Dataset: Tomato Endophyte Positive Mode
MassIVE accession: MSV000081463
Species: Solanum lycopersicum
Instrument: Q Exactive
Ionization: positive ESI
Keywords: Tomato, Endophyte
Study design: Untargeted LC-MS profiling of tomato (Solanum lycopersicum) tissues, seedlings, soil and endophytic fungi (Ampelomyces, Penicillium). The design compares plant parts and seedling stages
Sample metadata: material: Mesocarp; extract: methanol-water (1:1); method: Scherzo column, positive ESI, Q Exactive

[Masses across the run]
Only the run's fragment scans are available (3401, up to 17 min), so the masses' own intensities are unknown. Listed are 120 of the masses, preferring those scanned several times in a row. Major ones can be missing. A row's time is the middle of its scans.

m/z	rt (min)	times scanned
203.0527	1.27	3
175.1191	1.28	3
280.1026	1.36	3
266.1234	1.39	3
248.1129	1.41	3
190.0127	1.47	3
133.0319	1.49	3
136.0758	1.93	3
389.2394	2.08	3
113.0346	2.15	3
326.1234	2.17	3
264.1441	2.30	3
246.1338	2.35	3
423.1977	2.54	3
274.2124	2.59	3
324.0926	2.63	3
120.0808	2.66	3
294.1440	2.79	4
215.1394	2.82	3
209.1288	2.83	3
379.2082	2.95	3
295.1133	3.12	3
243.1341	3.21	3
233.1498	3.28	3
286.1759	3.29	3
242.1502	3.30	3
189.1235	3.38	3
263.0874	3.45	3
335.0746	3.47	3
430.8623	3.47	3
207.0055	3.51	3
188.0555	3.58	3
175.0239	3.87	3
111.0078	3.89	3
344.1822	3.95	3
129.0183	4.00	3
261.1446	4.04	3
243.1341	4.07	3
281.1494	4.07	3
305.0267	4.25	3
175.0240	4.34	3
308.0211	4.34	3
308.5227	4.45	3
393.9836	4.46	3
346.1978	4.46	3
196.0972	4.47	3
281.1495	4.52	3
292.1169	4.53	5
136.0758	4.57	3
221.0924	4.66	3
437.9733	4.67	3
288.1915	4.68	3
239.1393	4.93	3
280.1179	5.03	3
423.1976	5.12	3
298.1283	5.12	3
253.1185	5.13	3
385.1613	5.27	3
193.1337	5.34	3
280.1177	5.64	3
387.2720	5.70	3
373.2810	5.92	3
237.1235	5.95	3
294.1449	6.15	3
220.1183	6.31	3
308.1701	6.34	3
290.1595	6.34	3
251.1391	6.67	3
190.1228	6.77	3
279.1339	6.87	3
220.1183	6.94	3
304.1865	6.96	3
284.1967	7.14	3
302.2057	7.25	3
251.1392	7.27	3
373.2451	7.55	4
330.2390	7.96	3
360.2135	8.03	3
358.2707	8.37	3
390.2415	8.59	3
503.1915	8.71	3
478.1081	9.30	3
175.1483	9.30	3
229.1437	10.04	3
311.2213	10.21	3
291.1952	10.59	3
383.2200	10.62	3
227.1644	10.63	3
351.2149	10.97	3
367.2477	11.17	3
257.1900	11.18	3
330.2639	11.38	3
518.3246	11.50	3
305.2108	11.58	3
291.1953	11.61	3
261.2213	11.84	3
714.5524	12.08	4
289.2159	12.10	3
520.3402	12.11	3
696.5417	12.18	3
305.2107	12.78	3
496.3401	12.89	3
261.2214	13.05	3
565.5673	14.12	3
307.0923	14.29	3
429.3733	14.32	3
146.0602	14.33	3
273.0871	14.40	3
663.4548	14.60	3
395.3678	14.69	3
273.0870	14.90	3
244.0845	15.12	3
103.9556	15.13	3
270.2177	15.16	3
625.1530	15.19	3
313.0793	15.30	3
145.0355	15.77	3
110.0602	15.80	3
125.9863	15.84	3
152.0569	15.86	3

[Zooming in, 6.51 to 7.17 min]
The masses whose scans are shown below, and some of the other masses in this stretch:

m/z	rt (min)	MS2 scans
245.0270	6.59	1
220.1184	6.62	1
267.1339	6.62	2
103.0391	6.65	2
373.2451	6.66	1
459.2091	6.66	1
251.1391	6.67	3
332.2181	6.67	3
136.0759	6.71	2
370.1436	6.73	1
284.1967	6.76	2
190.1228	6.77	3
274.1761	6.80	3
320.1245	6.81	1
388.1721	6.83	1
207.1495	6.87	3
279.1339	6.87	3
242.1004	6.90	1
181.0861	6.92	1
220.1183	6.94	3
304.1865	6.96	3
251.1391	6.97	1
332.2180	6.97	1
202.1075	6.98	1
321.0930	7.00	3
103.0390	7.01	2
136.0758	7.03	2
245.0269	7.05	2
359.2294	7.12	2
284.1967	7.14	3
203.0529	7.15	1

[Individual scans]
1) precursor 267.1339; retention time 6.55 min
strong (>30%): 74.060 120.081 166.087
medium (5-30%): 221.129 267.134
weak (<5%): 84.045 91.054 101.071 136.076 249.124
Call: H-Thr-Phe-OH, C13H18N2O4, [M+H]+, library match (level 2). SMILES C(=O)(NC(Cc1ccccc1)C(=O)O)C(N)C(C)O Stereochemistry is not determined. Compound class: Organic acids and derivatives > Carboxylic acids and derivatives.
Fragment ions: m/z 74.060 C3H8NO+ (loss of C10H11NO3) | m/z 84.045 C4H6NO+ (loss of C9H13NO3) | m/z 91.054 C7H7+ benzyl/tropylium | m/z 101.071 C4H9N2O+ (loss of C9H10O3) | m/z 120.081 C8H10N+ phenylalanine immonium | m/z 136.076 C8H10NO+ (loss of C5H9NO3) | m/z 166.087 C9H12NO2+ from *NC(Cc1ccccc1)C(=O)O | m/z 221.129 C12H17N2O2+ (loss of CH2O2) | m/z 249.124 C13H17N2O3+ (loss of H2O) | m/z 267.134 C13H19N2O4+ (precursor)

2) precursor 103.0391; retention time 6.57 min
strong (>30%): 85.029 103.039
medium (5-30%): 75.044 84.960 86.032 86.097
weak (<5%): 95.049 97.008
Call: Precursor loses H2O to 85.029, CO to 75.044. Low-mass fragments fit 85.029 C4H5O2+, 75.044 C3H7O2+.

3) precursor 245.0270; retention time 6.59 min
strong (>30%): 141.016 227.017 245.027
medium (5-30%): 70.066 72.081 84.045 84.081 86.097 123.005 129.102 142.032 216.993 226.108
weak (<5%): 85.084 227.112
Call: Precursor loses H2O to 227.017.

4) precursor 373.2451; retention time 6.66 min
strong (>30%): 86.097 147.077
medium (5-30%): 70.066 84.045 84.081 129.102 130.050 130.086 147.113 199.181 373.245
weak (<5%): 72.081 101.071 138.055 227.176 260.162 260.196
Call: Tentatively Ile-Ile-Gln, CCC(C)C(N)C(=O)NC(C(=O)NC(CCC(N)=O)C(=O)O)C(C)CC or a related isomer (C17H32N4O5, [M+H]+).
Possible structures for C17H32N4O5 [M+H]+ (probability): Ile-Ile-Gln, CCC(C)C(N)C(=O)NC(C(=O)NC(CCC(N)=O)C(=O)O)C(C)CC 6% | Ile-Leu-Gln, CCC(C)C(N)C(=O)NC(CC(C)C)C(=O)NC(CCC(N)=O)C(=O)O 4% | Leu-Leu-Gln, CC(C)CC(N)C(=O)NC(CC(C)C)C(=O)NC(CCC(N)=O)C(=O)O 3% | not listed 87%
Fragment ions: m/z 70.066 C4H8N+ | m/z 84.045 C4H6NO+ | m/z 84.081 C5H10N+ | m/z 86.097 C5H12N+ | m/z 129.102 C6H13N2O+ | m/z 130.050 C5H8NO3+ | m/z 130.086 C6H12NO2+ | m/z 147.077 C5H11N2O3+ | m/z 147.113 C6H15N2O2+ | m/z 199.181 C11H23N2O+ (loss of C6H10N2O4) | m/z 260.162 C11H22N3O4+ (loss of C6H11NO) | m/z 373.245 C17H33N4O5+ (precursor)

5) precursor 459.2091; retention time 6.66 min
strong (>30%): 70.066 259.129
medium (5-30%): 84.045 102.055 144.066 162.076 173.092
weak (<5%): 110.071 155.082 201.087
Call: Low-mass fragments fit 173.092 C7H13N2O3+, 144.066 C6H10NO3+, 102.055 C4H8NO2+, 84.045 C4H6NO+, 70.066 C4H8N+. Possible markers: 70.066 (proline immonium). Candidate ion formulas, none certain: C19H31N4O9+, score 0.40.

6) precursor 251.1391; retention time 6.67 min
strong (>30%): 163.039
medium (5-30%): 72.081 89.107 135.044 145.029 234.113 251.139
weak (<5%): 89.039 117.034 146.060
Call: [M+H]+, C13H18N2O3, C(CCN)CNC(=O)C=Cc1ccc(O)c(O)c1, Caffeoyl putrescin [level 2] Isomers are not excluded.
Fragment ions: m/z 72.081 C4H10N+ from *CCCCN | m/z 89.039 C7H5+ (loss of C6H14N2O3) | m/z 89.107 C4H13N2+ from *NCCCCN | m/z 117.034 C8H5O+ (loss of C5H14N2O2) | m/z 135.044 C8H7O2+ from *C=Cc1ccc(O)c(O)c1 | m/z 163.039 C9H7O3+ caffeoyl acylium | m/z 234.113 C13H16NO3+ (loss of NH3) | m/z 251.139 C13H19N2O3+ (precursor)

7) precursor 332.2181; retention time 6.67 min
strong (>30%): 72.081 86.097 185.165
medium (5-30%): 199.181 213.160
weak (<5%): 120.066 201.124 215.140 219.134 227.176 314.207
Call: C15H30N3O5+; most likely C15H29N3O5 as [M+H]+. No structure assigned. Likely class: Polypeptides.
Possible structures for C15H29N3O5 [M+H]+ (probability): Ile-Ile-Ser, CCC(C)C(N)C(=O)NC(C(=O)NC(CO)C(=O)O)C(C)CC 9% | Ile-Leu-Ser, CCC(C)C(N)C(=O)NC(CC(C)C)C(=O)NC(CO)C(=O)O 8% | Leu-Ile-Ser, CCC(C)C(NC(=O)C(N)CC(C)C)C(=O)NC(CO)C(=O)O 7% | Leu-Leu-Ser, CC(C)CC(N)C(=O)NC(CC(C)C)C(=O)NC(CO)C(=O)O 5% | not listed 71%
Fragment ions: m/z 72.081 C4H10N+ | m/z 86.097 C5H12N+ | m/z 185.165 C10H21N2O+ (loss of C5H9NO4) | m/z 199.181 C11H23N2O+ (loss of C4H7NO4) | m/z 213.160 C11H21N2O2+ (loss of C4H9NO3)

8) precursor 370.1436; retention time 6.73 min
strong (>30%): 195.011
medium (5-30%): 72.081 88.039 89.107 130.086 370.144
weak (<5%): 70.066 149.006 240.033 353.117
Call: Ion formula probably C16H24N3O5S+.
Fragment ions: m/z 72.081 C4H10N+ | m/z 88.039 C3H6NO2+ | m/z 89.107 C4H13N2+ | m/z 130.086 C6H12NO2+ | m/z 195.011 C9H7O3S+ (loss of C7H17N3O2) | m/z 370.144 C16H24N3O5S+ (precursor)

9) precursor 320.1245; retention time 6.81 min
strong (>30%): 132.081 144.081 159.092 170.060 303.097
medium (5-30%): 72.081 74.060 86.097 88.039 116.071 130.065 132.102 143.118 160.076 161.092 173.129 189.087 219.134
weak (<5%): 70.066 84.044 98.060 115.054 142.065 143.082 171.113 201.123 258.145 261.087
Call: Tentatively Tryptophyl-Aspartate, NC(Cc1c[nH]c2ccccc12)C(=O)NC(CC(=O)O)C(=O)O or a related isomer (C15H17N3O5, [M+H]+). Likely class: Carboxylic acids and derivatives.
Fragment ions: m/z 72.081 C4H10N+ | m/z 74.060 C3H8NO+ | m/z 86.097 C5H12N+ | m/z 88.039 C3H6NO2+ | m/z 116.071 C5H10NO2+ | m/z 130.065 C9H8N+ (loss of C6H10N2O5) | m/z 132.081 C9H10N+ (loss of C6H8N2O5) | m/z 144.081 C10H10N+ (loss of C5H8N2O5) | m/z 159.092 C10H11N2+ (loss of C5H7NO5) | m/z 160.076 C10H10NO+ (loss of C5H8N2O4) | m/z 161.092 C6H13N2O3+ (loss of C9H5NO2) | m/z 170.060 C11H8NO+ (loss of C4H10N2O4) | m/z 189.087 C7H13N2O4+ (loss of C8H5NO) | m/z 261.087 C13H13N2O4+ (loss of C2H5NO) | m/z 303.097 C15H15N2O5+ (loss of NH3)

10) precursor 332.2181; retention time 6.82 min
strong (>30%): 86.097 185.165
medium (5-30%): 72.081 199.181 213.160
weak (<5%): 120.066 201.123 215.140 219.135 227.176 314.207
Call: C15H30N3O5+; most likely C15H29N3O5 as [M+H]+. No structure assigned. Likely class: Polypeptides.
Possible structures for C15H29N3O5 [M+H]+ (probability): Ile-Ile-Ser, CCC(C)C(N)C(=O)NC(C(=O)NC(CO)C(=O)O)C(C)CC 9% | Ile-Leu-Ser, CCC(C)C(N)C(=O)NC(CC(C)C)C(=O)NC(CO)C(=O)O 8% | Leu-Ile-Ser, CCC(C)C(NC(=O)C(N)CC(C)C)C(=O)NC(CO)C(=O)O 7% | Leu-Leu-Ser, CC(C)CC(N)C(=O)NC(CC(C)C)C(=O)NC(CO)C(=O)O 5% | not listed 71%
Fragment ions: m/z 72.081 C4H10N+ | m/z 86.097 C5H12N+ | m/z 185.165 C10H21N2O+ (loss of C5H9NO4) | m/z 199.181 C11H23N2O+ (loss of C4H7NO4) | m/z 213.160 C11H21N2O2+ (loss of C4H9NO3) | m/z 227.176 C12H23N2O2+ (loss of C3H7NO3)

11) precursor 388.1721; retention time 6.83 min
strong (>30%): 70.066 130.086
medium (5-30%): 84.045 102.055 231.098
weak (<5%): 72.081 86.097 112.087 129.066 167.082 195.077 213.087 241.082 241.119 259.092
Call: Low-mass fragments fit 130.086 C6H12NO2+, 102.055 C4H8NO2+, 84.045 C4H6NO+, 70.066 C4H8N+. Possible markers: 84.045 (glutamate or glutamine fragment), 70.066 (proline immonium). Candidate ion formulas, none certain: C16H26N3O8+, score 0.44.

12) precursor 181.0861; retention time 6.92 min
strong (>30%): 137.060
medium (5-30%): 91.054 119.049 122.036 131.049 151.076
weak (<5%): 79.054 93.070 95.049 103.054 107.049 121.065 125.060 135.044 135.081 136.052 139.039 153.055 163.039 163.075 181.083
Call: Ion formula C10H13O3+; adduct and structure open.
Possible structures (probability): COc1cc(CCC=O)ccc1O as [M+H]+ 5% | 1-(4-hydroxy-3-methoxyphenyl)propane-1,3-diol, COc1cc(C(O)CCO)ccc1O as [M+H-H2O]+ 5% | not listed 90%
Fragment ions: m/z 91.054 C7H7+ (loss of C3H6O3) | m/z 119.049 C8H7O+ (loss of C2H6O2) | m/z 131.049 C9H7O+ | m/z 135.044 C8H7O2+ (loss of C2H6O) | m/z 137.060 C8H9O2+ (loss of C2H4O) | m/z 151.076 C9H11O2+ (loss of CH2O)

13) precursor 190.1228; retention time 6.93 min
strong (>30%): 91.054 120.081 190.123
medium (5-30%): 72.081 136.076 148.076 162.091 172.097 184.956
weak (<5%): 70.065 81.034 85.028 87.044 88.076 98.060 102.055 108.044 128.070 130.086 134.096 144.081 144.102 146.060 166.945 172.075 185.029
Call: Ion formula C12H16NO+; adduct and structure open.
Fragment ions: m/z 72.081 C4H10N+ (loss of C8H6O) | m/z 81.034 C5H5O+ (loss of C7H11N) | m/z 91.054 C7H7+ (loss of C5H9NO) | m/z 98.060 C5H8NO+ (loss of C7H8) | m/z 120.081 C8H10N+ (loss of C4H6O) | m/z 136.076 C8H10NO+ (loss of C4H6) | m/z 144.081 C10H10N+ (loss of C2H6O) | m/z 146.060 C9H8NO+ (loss of C3H8) | m/z 148.076 C9H10NO+ (loss of C3H6) | m/z 162.091 C10H12NO+ (loss of C2H4) | m/z 190.123 C12H16NO+ (precursor)

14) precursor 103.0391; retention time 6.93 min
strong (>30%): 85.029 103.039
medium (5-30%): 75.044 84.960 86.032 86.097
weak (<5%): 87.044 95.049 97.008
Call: Precursor loses H2O to 85.029, CO to 75.044. Low-mass fragments fit 85.029 C4H5O2+, 75.044 C3H7O2+.

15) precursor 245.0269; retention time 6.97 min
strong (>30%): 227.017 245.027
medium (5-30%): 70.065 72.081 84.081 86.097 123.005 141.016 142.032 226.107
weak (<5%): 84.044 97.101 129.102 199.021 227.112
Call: C7H10NaO8+; most likely C7H10O8 as [M+Na]+. No structure assigned.
Fragment ions: m/z 123.005 C4H4NaO3+ (loss of C3H6O5) | m/z 141.016 C4H6NaO4+ (loss of C3H4O4) | m/z 227.017 C7H8NaO7+ (loss of H2O) | m/z 245.027 C7H10NaO8+ (precursor)

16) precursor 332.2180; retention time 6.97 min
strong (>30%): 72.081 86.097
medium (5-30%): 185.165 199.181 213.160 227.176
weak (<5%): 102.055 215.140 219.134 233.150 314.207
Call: C15H30N3O5+; most likely C15H29N3O5 as [M+H]+. No structure assigned.
Possible structures for C15H29N3O5 [M+H]+ (probability): Ile-Ile-Ser, CCC(C)C(N)C(=O)NC(C(=O)NC(CO)C(=O)O)C(C)CC 9% | Ile-Leu-Ser, CCC(C)C(N)C(=O)NC(CC(C)C)C(=O)NC(CO)C(=O)O 8% | Leu-Ile-Ser, CCC(C)C(NC(=O)C(N)CC(C)C)C(=O)NC(CO)C(=O)O 7% | Leu-Leu-Ser, CC(C)CC(N)C(=O)NC(CC(C)C)C(=O)NC(CO)C(=O)O 5% | not listed 71%
Fragment ions: m/z 72.081 C4H10N+ | m/z 86.097 C5H12N+ | m/z 185.165 C10H21N2O+ (loss of C5H9NO4) | m/z 199.181 C11H23N2O+ (loss of C4H7NO4) | m/z 213.160 C11H21N2O2+ (loss of C4H9NO3) | m/z 215.140 C10H19N2O3+ (loss of C5H11NO2) | m/z 227.176 C12H23N2O2+ (loss of C3H7NO3)

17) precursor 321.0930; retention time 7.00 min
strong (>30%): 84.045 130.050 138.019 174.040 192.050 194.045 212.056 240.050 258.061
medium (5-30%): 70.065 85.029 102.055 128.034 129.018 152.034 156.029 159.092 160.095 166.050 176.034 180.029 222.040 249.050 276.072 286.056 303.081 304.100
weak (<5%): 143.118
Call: C11H17N2O9+; most likely C11H16N2O9 as [M+H]+. No structure assigned. Likely class: Carboxylic acids and derivatives.
Fragment ions: m/z 70.065 C4H8N+ | m/z 84.045 C4H6NO+ | m/z 85.029 C4H5O2+ | m/z 102.055 C4H8NO2+ | m/z 128.034 C5H6NO3+ (loss of C6H11NO6) | m/z 129.018 C5H5O4+ (loss of C6H12N2O5) | m/z 130.050 C5H8NO3+ (loss of C6H9NO6) | m/z 138.019 C6H4NO3+ (loss of C5H13NO6) | m/z 143.118 C7H15N2O+ (loss of C4H2O8) | m/z 152.034 C7H6NO3+ (loss of C4H11NO6) | m/z 156.029 C6H6NO4+ (loss of C5H11NO5) | m/z 166.050 C8H8NO3+ (loss of C3H9NO6) | m/z 174.040 C6H8NO5+ (loss of C5H9NO4) | m/z 176.034 C9H6NO3+ | m/z 180.029 C8H6NO4+ | m/z 192.050 C6H10NO6+ (loss of C5H7NO3) | m/z 194.045 C9H8NO4+ | m/z 212.056 C9H10NO5+ (loss of C2H7NO4) | m/z 222.040 C10H8NO5+ | m/z 240.050 C10H10NO6+ | m/z 249.050 C11H9N2O5+ | m/z 258.061 C10H12NO7+ (loss of CH5NO2) | m/z 276.072 C10H14NO8+ (loss of CH3NO) | m/z 286.056 C11H12NO8+ (loss of H2O + NH3)

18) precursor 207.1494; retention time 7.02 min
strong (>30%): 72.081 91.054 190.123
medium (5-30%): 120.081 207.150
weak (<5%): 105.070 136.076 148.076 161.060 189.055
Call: C12H19N2O+; most likely C12H18N2O as [M+H]+. No structure assigned. Likely class: Benzene and substituted derivatives.
Possible structures for C12H18N2O [M+H]+ (probability): N-(4-aminobutyl)-2-phenylacetamide, NCCCCNC(=O)Cc1ccccc1 (in silico) 22% | not listed 78%
Fragment ions: m/z 72.081 C4H10N+ (loss of C8H9NO) | m/z 91.054 C7H7+ (loss of C5H12N2O) | m/z 120.081 C8H10N+ (loss of C4H9NO) | m/z 190.123 C12H16NO+ (loss of NH3) | m/z 207.150 C12H19N2O+ (precursor)

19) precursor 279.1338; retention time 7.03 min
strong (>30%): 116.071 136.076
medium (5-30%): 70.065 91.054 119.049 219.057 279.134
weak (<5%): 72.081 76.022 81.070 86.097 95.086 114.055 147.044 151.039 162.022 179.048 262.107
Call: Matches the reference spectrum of tyrosyl-proline. Formula C14H18N2O4, ion [M+H]+, structure C1(C(=O)O)CCCN1C(=O)C(N)Cc1ccc(O)cc1.
Fragment ions: m/z 70.065 C4H8N+ pyrrolinium (proline/pyrrolidine immonium) | m/z 91.054 C7H7+ benzyl/tropylium | m/z 114.055 C5H8NO2+ from *N1CCCC1C(=O)O | m/z 116.071 C5H10NO2+ from *N1CCCC1C(=O)O | m/z 119.049 C8H7O+ (loss of C6H12N2O3) | m/z 136.076 C8H10NO+ tyrosine immonium | m/z 147.044 C9H7O2+ (loss of C5H12N2O2) | m/z 262.107 C14H16NO4+ (loss of NH3) | m/z 279.134 C14H19N2O4+ (precursor)

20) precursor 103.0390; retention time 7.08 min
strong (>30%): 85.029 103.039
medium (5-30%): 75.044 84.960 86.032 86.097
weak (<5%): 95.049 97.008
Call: Precursor loses H2O to 85.029, CO to 75.044. Low-mass fragments fit 85.029 C4H5O2+, 75.044 C3H7O2+.

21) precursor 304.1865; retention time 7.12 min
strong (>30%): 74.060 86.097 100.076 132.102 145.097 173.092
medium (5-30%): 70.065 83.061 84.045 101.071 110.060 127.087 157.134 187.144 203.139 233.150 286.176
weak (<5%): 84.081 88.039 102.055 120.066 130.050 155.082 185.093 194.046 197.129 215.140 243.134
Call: C13H26N3O5+; most likely C13H25N3O5 as [M+H]+. No structure assigned.
Possible structures for C13H25N3O5 [M+H]+ (probability): Ala-Thr-Leu, CC(C)CC(NC(=O)C(NC(=O)C(C)N)C(C)O)C(=O)O 11% | Thr-Ala-Leu, CC(C)CC(NC(=O)C(C)NC(=O)C(N)C(C)O)C(=O)O 6% | Ala-Thr-Ile, CCC(C)C(NC(=O)C(NC(=O)C(C)N)C(C)O)C(=O)O 4% | not listed 79%
Fragment ions: m/z 70.065 C4H8N+ | m/z 74.060 C3H8NO+ | m/z 83.061 C4H7N2+ | m/z 84.045 C4H6NO+ | m/z 86.097 C5H12N+ | m/z 100.076 C5H10NO+ | m/z 101.071 C4H9N2O+ | m/z 110.060 C6H8NO+ (loss of C7H18N2O4) | m/z 127.087 C6H11N2O+ (loss of C7H15NO4) | m/z 132.102 C6H14NO2+ (loss of C7H12N2O3) | m/z 145.097 C6H13N2O2+ (loss of C7H13NO3) | m/z 157.134 C8H17N2O+ (loss of C5H9NO4) | m/z 173.092 C7H13N2O3+ (loss of C6H13NO2) | m/z 187.144 C9H19N2O2+ (loss of C4H7NO3) | m/z 203.139 C9H19N2O3+ (loss of C4H7NO2) | m/z 233.150 C10H21N2O4+ (loss of C3H5NO) | m/z 243.134 C11H19N2O4+ (loss of C2H7NO) | m/z 286.176 C13H24N3O4+ (loss of H2O)

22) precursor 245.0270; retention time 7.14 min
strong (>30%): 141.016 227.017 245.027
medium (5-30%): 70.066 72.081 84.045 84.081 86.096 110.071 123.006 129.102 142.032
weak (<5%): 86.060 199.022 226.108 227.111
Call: Precursor loses H2O to 227.017. Candidate ion formulas, none certain: C5H13N2O5S2+, score 0.21.

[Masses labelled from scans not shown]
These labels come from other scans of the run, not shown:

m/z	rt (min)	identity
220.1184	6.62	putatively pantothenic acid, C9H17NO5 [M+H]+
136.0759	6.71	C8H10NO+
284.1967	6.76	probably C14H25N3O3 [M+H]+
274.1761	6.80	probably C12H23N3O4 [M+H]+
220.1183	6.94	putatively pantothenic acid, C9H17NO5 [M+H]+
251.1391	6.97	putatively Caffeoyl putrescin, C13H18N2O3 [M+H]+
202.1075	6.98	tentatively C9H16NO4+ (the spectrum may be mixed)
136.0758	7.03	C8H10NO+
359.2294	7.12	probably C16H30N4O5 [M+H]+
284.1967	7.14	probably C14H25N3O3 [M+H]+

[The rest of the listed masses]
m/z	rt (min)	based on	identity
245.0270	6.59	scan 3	unknown
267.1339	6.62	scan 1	putatively H-Thr-Phe-OH, C13H18N2O4 [M+H]+
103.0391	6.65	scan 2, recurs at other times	unknown (perhaps background, or a peak's tail)
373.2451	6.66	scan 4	tentatively Ile-Ile-Gln or an isomer, C17H32N4O5 [M+H]+
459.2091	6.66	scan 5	unknown
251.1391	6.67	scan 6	putatively Caffeoyl putrescin, C13H18N2O3 [M+H]+
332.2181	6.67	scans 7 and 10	probably C15H29N3O5 [M+H]+
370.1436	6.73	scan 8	tentatively C16H24N3O5S+
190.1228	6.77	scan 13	C12H16NO+
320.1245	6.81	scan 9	tentatively Tryptophyl-Aspartate or an isomer, C15H17N3O5 [M+H]+
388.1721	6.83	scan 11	unknown
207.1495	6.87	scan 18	probably C12H18N2O [M+H]+
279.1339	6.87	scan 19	putatively tyrosyl-proline, C14H18N2O4 [M+H]+
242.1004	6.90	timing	probably [M+Na]+ of the molecule that gives 220.1183 (putatively pantothenic acid)
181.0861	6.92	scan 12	C10H13O3+
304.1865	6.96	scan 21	probably C13H25N3O5 [M+H]+
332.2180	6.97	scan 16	probably C15H29N3O5 [M+H]+
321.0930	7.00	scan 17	probably C11H16N2O9 [M+H]+
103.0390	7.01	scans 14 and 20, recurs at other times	unknown (perhaps background, or a peak's tail)
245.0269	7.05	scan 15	probably C7H10O8 [M+Na]+
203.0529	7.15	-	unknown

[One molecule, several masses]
- At 6.94 min, 2 masses probably come from one molecule, putatively pantothenic acid (C9H17NO5): 220.1183 [M+H]+ and 242.1004 [M+Na]+.